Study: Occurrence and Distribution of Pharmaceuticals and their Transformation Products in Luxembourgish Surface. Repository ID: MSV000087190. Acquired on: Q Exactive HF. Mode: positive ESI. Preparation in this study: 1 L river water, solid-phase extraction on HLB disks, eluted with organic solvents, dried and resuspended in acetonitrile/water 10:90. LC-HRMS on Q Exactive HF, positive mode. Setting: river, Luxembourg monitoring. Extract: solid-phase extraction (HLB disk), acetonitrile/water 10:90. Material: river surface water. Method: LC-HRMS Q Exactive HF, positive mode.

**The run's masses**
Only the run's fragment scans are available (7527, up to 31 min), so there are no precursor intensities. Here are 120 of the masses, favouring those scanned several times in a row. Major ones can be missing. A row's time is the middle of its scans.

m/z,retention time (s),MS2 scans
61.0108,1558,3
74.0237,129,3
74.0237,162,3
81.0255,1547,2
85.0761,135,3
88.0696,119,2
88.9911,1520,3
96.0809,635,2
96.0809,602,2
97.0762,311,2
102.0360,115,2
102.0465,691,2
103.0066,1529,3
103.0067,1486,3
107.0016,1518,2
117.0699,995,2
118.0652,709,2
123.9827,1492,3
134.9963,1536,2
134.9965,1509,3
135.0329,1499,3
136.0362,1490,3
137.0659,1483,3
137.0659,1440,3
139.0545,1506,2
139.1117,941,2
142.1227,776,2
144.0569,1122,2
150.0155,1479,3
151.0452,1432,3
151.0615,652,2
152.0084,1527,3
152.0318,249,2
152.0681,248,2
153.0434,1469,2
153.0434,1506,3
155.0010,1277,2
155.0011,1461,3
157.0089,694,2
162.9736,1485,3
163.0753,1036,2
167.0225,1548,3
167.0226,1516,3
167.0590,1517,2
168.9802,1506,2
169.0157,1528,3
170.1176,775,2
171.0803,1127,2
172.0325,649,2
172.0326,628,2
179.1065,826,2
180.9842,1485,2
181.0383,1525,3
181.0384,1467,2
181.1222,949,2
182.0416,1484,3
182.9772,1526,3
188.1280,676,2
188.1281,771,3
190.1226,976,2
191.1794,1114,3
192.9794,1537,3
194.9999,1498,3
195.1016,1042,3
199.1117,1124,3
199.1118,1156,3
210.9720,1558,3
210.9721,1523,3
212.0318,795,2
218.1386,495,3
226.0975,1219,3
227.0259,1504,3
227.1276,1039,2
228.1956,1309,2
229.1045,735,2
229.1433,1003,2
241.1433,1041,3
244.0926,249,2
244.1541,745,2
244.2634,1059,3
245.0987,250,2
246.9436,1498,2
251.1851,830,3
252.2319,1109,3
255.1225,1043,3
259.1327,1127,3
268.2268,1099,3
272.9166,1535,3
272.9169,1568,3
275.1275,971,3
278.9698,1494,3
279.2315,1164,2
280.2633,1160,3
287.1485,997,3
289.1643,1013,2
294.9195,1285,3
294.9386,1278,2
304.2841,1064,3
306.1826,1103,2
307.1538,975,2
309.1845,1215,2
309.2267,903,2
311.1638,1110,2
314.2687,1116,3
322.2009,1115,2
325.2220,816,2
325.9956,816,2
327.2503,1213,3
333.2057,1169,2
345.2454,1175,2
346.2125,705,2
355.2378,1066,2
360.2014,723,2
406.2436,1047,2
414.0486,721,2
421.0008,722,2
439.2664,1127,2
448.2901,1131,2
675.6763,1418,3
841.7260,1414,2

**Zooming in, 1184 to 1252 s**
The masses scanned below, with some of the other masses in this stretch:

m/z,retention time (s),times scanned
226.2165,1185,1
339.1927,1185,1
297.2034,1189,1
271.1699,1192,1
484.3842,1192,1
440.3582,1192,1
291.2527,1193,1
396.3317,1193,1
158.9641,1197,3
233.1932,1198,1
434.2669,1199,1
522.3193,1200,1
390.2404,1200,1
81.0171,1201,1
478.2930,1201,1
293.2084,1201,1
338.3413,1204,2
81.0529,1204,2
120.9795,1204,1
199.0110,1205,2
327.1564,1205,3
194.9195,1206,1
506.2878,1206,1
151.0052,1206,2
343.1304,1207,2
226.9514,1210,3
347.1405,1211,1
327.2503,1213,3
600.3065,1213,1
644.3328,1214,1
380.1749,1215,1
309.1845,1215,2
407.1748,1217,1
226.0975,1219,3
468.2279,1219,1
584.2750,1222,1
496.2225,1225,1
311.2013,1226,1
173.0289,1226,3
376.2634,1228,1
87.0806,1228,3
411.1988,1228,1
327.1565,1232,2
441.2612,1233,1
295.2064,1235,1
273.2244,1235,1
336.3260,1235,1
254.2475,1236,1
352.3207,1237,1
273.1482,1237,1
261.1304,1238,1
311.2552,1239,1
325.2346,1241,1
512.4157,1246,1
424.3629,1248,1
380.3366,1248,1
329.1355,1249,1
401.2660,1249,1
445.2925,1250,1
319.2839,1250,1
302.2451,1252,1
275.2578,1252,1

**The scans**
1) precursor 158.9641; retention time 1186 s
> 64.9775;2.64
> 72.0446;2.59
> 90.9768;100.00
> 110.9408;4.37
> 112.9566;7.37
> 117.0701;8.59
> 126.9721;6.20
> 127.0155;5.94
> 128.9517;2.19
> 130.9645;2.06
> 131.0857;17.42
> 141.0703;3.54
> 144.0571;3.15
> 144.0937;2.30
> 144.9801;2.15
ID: Likely salt cluster ion. Estimated probability 0.80.

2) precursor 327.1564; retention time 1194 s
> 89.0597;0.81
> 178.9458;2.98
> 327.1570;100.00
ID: Best ion formula, uncertain: C18H24NaO4+. This scan alone may not settle the call.

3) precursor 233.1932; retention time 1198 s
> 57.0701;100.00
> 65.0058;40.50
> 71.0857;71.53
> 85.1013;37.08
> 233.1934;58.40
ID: Likely formula C13H28OS ([M+H]+, ion C13H29OS+). Estimated probability 0.98.
Fragment ions: 233.1934: C13H29OS+ precursor | 85.1013: C6H13+ | 71.0857: C5H11+ | 65.0058: CH5OS+ | 57.0701: C4H9+
Structure candidates for C13H28OS [M+H]+, most likely first: 1-methylsulfinyldodecane, CCCCCCCCCCCCS(C)=O: 47% | not listed: 53%

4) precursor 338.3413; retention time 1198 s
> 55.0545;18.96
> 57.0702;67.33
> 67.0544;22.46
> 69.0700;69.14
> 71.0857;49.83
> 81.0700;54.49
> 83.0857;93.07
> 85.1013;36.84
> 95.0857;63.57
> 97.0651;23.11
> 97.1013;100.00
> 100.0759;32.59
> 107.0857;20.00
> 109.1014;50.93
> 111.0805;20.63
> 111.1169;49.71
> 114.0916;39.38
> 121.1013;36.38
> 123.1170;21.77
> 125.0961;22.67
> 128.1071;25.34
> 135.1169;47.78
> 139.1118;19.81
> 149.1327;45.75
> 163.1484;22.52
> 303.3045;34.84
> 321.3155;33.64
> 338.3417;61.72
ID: Likely formula C22H43NO ([M+H]+, ion C22H44NO+). Estimated probability 0.95. Likely class: Fatty Acyls.
Fragment ions: 338.3417: C22H44NO+ precursor | 321.3155: C22H41O+ | 303.3045: C22H39+ | 163.1484: C12H19+ | 149.1327: C11H17+ | 139.1118: C9H15O+ | 135.1169: C10H15+ | 128.1071: C7H14NO+ | 125.0961: C8H13O+ | 123.1170: C9H15+ | 121.1013: C9H13+ | 114.0916: C6H12NO+ | 111.1169: C8H15+ | 111.0805: C7H11O+ | 109.1014: C8H13+ | 107.0857: C8H11+ | 100.0759: C5H10NO+ | 97.1013: C7H13+ | 97.0651: C6H9O+ | 95.0857: C7H11+ | 85.1013: C6H13+ | 83.0857: C6H11+ | 81.0700: C6H9+ | 71.0857: C5H11+ | 69.0700: C5H9+ | 67.0544: C5H7+ | 57.0702: C4H9+ | 55.0545: C4H7+

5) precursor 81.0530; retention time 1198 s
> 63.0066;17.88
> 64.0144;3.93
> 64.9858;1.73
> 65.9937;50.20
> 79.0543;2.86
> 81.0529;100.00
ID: Best ion formula, uncertain: C5H6N+. What was isolated is the M+1 isotope of that ion.

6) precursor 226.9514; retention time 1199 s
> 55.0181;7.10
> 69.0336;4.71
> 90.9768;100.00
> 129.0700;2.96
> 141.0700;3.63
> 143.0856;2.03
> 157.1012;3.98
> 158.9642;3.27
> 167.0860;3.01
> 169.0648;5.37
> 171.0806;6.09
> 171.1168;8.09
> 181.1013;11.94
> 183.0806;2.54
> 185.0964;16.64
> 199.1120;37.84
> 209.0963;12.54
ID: Likely salt cluster ion. Estimated probability 0.97.

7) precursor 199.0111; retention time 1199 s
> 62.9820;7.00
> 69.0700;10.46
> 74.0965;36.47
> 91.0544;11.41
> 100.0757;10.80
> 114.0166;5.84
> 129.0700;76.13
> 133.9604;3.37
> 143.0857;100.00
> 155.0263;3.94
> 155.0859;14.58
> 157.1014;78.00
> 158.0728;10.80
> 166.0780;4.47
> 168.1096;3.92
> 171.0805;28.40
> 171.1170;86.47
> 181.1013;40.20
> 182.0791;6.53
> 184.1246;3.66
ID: Probably not a sample metabolite as such: nickel adduct ion, NiC4H13O5+. This scan alone may not settle the call. Estimated probability 0.72.

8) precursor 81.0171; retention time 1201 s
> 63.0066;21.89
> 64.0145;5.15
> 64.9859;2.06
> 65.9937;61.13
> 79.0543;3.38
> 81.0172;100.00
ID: Mass differences fit H2O to 63.0066. No formula scored well. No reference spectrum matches.

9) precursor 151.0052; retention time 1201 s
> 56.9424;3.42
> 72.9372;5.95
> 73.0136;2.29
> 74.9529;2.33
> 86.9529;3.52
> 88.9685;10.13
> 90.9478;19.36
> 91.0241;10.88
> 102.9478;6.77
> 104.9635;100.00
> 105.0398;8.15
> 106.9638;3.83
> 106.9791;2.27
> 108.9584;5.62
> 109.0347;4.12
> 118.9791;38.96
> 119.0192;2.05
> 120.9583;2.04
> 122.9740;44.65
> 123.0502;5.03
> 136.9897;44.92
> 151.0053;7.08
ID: Probably not a sample metabolite as such: iron adduct ion, FeC3H11O3+. Estimated probability 0.97.

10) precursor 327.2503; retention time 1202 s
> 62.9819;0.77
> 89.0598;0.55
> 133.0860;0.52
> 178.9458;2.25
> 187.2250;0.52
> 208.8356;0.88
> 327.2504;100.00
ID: Fragments with one fitting formula: 133.0860 C6H13O3+, 89.0598 C4H9O2+. Commonly read as 133.0860 (polyethylene glycol unit), 89.0598 (polyethylene glycol unit), though other structures fit. No formula scored well. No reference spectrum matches.

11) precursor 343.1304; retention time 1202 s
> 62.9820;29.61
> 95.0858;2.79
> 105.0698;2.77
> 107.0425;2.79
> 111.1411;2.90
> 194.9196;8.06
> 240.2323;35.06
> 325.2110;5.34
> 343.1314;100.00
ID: Fragments with one fitting formula: 105.0698 C8H9+, 95.0858 C7H11+. No formula scored well. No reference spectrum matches.

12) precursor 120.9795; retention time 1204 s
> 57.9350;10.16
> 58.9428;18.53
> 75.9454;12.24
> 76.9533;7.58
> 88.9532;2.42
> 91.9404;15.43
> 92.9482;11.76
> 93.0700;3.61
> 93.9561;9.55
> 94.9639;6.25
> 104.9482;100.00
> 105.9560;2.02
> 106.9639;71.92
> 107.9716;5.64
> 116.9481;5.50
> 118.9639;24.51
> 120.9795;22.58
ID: Likely inorganic or metal-containing ion. Estimated probability 0.80.

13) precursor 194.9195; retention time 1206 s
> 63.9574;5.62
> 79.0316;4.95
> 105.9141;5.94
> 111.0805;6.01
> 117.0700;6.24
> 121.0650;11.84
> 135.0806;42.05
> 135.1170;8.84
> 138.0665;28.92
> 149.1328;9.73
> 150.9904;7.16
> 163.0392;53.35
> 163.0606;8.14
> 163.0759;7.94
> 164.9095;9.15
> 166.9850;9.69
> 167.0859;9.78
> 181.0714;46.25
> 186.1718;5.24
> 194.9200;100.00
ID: Mass differences fit CH2O to 164.9095. No formula scored well. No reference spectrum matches.

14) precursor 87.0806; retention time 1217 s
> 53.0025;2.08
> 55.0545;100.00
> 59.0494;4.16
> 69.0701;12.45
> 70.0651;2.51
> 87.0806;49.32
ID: Likely formula C5H10O ([M+H]+, ion C5H11O+). Estimated probability 1.00. Likely class: Organooxygen compounds.
Fragment ions: 87.0806: C5H11O+ precursor | 69.0701: C5H9+ | 59.0494: C3H7O+ | 55.0545: C4H7+
Structure candidates for C5H10O [M+H]+, most likely first: Pentanal, CCCCC=O: 6% | 2-Pentanone, CCCC(C)=O: 5% | Isovaleraldehyde, CC(C)CC=O: 5% | not listed: 84%

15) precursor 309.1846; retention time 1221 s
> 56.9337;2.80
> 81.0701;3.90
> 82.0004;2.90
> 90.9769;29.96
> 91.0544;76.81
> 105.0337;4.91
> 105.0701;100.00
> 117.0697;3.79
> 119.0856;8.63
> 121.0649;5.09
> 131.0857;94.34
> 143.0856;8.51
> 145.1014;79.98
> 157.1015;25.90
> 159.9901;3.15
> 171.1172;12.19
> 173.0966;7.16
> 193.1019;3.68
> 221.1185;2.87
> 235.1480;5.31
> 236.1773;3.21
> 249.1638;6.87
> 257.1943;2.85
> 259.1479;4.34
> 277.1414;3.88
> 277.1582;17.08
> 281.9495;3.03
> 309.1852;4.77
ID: The ion is C21H25O2+. Estimated probability 1.00.
Fragment ions: 309.1852: C21H25O2+ precursor | 277.1582: C20H21O+ | 259.1479: C20H19+ | 249.1638: C19H21+ | 235.1480: C18H19+ | 173.0966: C12H13O+ | 171.1172: C13H15+ | 157.1015: C12H13+ | 145.1014: C11H13+ | 143.0856: C11H11+ | 131.0857: C10H11+ | 121.0649: C8H9O+ | 119.0856: C9H11+ | 105.0701: C8H9+ | 105.0337: C7H5O+ | 91.0544: C7H7+

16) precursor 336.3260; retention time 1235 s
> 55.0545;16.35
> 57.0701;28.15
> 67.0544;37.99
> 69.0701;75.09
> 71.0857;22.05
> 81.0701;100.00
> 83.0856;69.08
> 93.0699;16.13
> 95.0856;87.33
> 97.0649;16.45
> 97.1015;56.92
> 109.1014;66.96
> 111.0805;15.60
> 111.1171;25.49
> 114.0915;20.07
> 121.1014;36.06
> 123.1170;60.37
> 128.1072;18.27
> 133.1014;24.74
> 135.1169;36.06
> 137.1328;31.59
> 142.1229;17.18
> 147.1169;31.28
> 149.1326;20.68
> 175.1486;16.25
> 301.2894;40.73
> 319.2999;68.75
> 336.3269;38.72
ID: A weak lead: FA 22:2 amide, C22H41NO, [M+H]+. Estimated probability 0.60.
Fragment ions: 336.3269: C22H42NO+ precursor | 319.2999: C22H39O+ | 301.2894: C22H37+ | 175.1486: C13H19+ | 149.1326: C11H17+ | 147.1169: C11H15+ | 142.1229: C8H16NO+ | 137.1328: C10H17+ | 135.1169: C10H15+ | 133.1014: C10H13+ | 128.1072: C7H14NO+ | 123.1170: C9H15+ | 121.1014: C9H13+ | 114.0915: C6H12NO+ | 111.1171: C8H15+ | 111.0805: C7H11O+ | 109.1014: C8H13+ | 97.1015: C7H13+ | 97.0649: C6H9O+ | 95.0856: C7H11+ | 93.0699: C7H9+ | 83.0856: C6H11+ | 81.0701: C6H9+ | 71.0857: C5H11+ | 69.0701: C5H9+ | 67.0544: C5H7+ | 57.0701: C4H9+ | 55.0545: C4H7+

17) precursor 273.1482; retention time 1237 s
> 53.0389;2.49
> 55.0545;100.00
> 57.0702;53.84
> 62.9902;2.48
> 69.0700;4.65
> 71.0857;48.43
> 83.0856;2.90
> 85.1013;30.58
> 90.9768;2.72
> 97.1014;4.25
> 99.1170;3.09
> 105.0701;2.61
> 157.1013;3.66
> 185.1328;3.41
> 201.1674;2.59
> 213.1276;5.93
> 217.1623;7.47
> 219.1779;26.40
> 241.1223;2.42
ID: Formula candidates: C17H21O3+, score 0.64. Under C17H21O3+: assigned product ions: 213.1276 C15H17O+, 97.1014 C7H13+, 85.1013 C6H13+, 71.0857 C5H11+, 69.0700 C5H9+, 57.0702 C4H9+, 55.0545 C4H7+. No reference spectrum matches.

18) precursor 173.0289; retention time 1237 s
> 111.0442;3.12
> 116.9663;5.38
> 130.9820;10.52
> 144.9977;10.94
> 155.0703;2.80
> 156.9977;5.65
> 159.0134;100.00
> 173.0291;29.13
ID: Mass differences fit C2H4 to 144.9977, C3H6 to 130.9820. No formula scored well. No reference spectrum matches.

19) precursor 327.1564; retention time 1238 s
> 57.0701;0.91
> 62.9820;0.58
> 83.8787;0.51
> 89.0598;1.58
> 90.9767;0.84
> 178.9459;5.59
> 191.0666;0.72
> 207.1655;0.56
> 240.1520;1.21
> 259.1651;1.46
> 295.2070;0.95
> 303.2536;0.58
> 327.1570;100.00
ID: Best ion formula, uncertain: C18H24NaO4+. This scan alone may not settle the call.

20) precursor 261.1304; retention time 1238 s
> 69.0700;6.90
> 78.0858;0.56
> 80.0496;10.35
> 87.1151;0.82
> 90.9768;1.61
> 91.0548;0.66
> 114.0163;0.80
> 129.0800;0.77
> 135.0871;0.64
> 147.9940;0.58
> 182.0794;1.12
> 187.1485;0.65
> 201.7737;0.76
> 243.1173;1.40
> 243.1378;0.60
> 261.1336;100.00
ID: Fragments with one fitting formula: 91.0548 C7H7+, 80.0496 C5H6N+, 69.0700 C5H9+. No formula scored well. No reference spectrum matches.

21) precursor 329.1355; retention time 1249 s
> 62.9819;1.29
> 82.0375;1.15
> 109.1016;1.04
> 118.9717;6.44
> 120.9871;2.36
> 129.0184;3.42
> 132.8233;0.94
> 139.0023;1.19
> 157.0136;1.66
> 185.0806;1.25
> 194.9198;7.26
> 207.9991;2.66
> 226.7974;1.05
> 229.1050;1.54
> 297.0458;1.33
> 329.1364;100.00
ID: Fragments with one fitting formula: 157.0136 C6H5O5+, 109.1016 C8H13+. No formula scored well. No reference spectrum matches.

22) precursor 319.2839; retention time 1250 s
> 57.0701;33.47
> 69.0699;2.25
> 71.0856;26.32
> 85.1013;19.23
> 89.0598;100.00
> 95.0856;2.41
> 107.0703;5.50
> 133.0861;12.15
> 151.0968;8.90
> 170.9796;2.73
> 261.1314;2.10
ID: Putatively Triethylene Glycol Monododecyl Ether (C18H38O4, [M+H]+): CCCCCCCCCCCCOCCOCCOCCO Branching and double-bond position are not determined by this spectrum.
Fragment ions: 151.0968: C6H15O4+ | 107.0703: C4H11O3+ | 85.1013: C6H13+ | 71.0856: C5H11+ | 57.0701: C4H9+

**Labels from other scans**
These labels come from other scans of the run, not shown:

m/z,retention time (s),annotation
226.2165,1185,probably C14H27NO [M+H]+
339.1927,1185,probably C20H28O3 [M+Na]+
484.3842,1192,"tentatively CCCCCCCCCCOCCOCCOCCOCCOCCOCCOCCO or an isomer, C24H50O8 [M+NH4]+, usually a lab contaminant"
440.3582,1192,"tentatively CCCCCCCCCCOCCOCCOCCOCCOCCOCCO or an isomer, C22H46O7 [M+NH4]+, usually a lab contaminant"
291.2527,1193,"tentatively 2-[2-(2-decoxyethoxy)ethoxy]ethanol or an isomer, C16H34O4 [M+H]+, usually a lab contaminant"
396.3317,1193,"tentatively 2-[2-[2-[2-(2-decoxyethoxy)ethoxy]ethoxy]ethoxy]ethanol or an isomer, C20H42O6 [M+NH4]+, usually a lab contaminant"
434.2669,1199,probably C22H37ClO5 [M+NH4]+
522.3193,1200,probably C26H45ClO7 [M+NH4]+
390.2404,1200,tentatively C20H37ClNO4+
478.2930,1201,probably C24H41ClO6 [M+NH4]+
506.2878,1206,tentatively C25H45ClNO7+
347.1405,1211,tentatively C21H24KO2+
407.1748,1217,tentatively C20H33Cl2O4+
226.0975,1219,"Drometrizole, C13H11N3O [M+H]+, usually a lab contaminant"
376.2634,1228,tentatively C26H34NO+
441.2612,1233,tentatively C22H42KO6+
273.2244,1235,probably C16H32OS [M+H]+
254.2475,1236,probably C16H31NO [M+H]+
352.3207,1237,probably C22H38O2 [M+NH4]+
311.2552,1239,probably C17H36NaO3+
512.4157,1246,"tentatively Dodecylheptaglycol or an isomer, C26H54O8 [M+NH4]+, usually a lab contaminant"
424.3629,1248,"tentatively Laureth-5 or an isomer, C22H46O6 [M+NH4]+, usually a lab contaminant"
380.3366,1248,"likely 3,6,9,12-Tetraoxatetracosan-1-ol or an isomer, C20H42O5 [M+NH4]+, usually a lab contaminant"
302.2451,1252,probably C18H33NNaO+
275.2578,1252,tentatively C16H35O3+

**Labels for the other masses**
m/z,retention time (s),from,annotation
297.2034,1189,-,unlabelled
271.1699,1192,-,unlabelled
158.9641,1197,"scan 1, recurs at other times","probably a salt cluster ion (perhaps background, or a peak's tail)"
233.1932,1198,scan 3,probably C13H28OS [M+H]+
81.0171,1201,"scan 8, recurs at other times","unlabelled (perhaps background, or a peak's tail)"
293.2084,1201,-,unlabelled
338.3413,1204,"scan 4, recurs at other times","probably C22H43NO [M+H]+ (perhaps background, or a peak's tail)"
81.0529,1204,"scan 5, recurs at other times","perhaps an isotope peak of C5H6N+ (perhaps background, or a peak's tail)"
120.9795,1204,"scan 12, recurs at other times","probably an inorganic or metal-containing ion (perhaps background, or a peak's tail)"
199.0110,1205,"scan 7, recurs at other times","probably a nickel adduct ion (perhaps background, or a peak's tail)"
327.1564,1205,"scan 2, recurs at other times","tentatively C18H24NaO4+ (perhaps background, or a peak's tail)"
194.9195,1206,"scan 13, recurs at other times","unlabelled (perhaps background, or a peak's tail)"
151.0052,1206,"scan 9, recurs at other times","probably an iron adduct ion (perhaps background, or a peak's tail)"
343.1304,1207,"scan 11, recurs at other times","unlabelled (perhaps background, or a peak's tail)"
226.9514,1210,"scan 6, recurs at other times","probably a salt cluster ion (perhaps background, or a peak's tail)"
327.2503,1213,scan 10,unlabelled
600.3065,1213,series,"probably a PEG-type polymer or detergent, in a series 44.026 Da apart in neutral mass"
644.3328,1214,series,"probably a PEG-type polymer or detergent, in a series 44.026 Da apart in neutral mass"
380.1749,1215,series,"probably a PEG-type polymer or detergent, in a series 44.026 Da apart in neutral mass"
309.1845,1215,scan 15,C21H25O2+
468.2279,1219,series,"probably a PEG-type polymer or detergent, in a series 44.026 Da apart in neutral mass"
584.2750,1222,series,"probably a PEG-type polymer or detergent, in a series 44.026 Da apart in neutral mass"
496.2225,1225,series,"probably a PEG-type polymer or detergent, in a series 44.026 Da apart in neutral mass"
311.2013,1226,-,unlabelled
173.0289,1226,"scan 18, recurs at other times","unlabelled (perhaps background, or a peak's tail)"
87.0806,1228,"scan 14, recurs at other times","probably C5H10O [M+H]+ (perhaps background, or a peak's tail)"
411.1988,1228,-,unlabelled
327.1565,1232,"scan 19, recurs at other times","tentatively C18H24NaO4+ (perhaps background, or a peak's tail)"
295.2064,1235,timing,probably [M+Na]+ of the molecule that gives 273.2244 (C16H32OS)
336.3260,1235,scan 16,"tentatively FA 22:2 amide, C22H41NO [M+H]+, usually a lab contaminant"
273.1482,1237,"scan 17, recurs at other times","unlabelled (perhaps background, or a peak's tail)"
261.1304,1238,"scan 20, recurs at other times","unlabelled (perhaps background, or a peak's tail)"
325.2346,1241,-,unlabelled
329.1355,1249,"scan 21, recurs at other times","unlabelled (perhaps background, or a peak's tail)"
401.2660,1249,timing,"probably [M+K]+ of the molecule that gives 380.3366 (likely 3,6,9,12-Tetraoxatetracosan-1-ol or an isomer), usually a lab contaminant"
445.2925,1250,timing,"probably [M+K]+ of the molecule that gives 424.3629 (tentatively Laureth-5 or an isomer), usually a lab contaminant"
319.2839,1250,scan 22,"putatively Triethylene Glycol Monododecyl Ether or an isomer, C18H38O4 [M+H]+, usually a lab contaminant"

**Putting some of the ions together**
- At 1235 s, 2 masses probably come from one molecule, C16H32OS: 273.2244 [M+H]+ and 295.2064 [M+Na]+.
- At 1248 s, 2 masses probably come from one molecule, tentatively Laureth-5 or an isomer (C22H46O6), usually a lab contaminant: 424.3629 [M+NH4]+ and 445.2925 [M+K]+.
- At 1248 s, 2 masses probably come from one molecule, likely 3,6,9,12-Tetraoxatetracosan-1-ol or an isomer (C20H42O5), usually a lab contaminant: 380.3366 [M+NH4]+ and 401.2660 [M+K]+.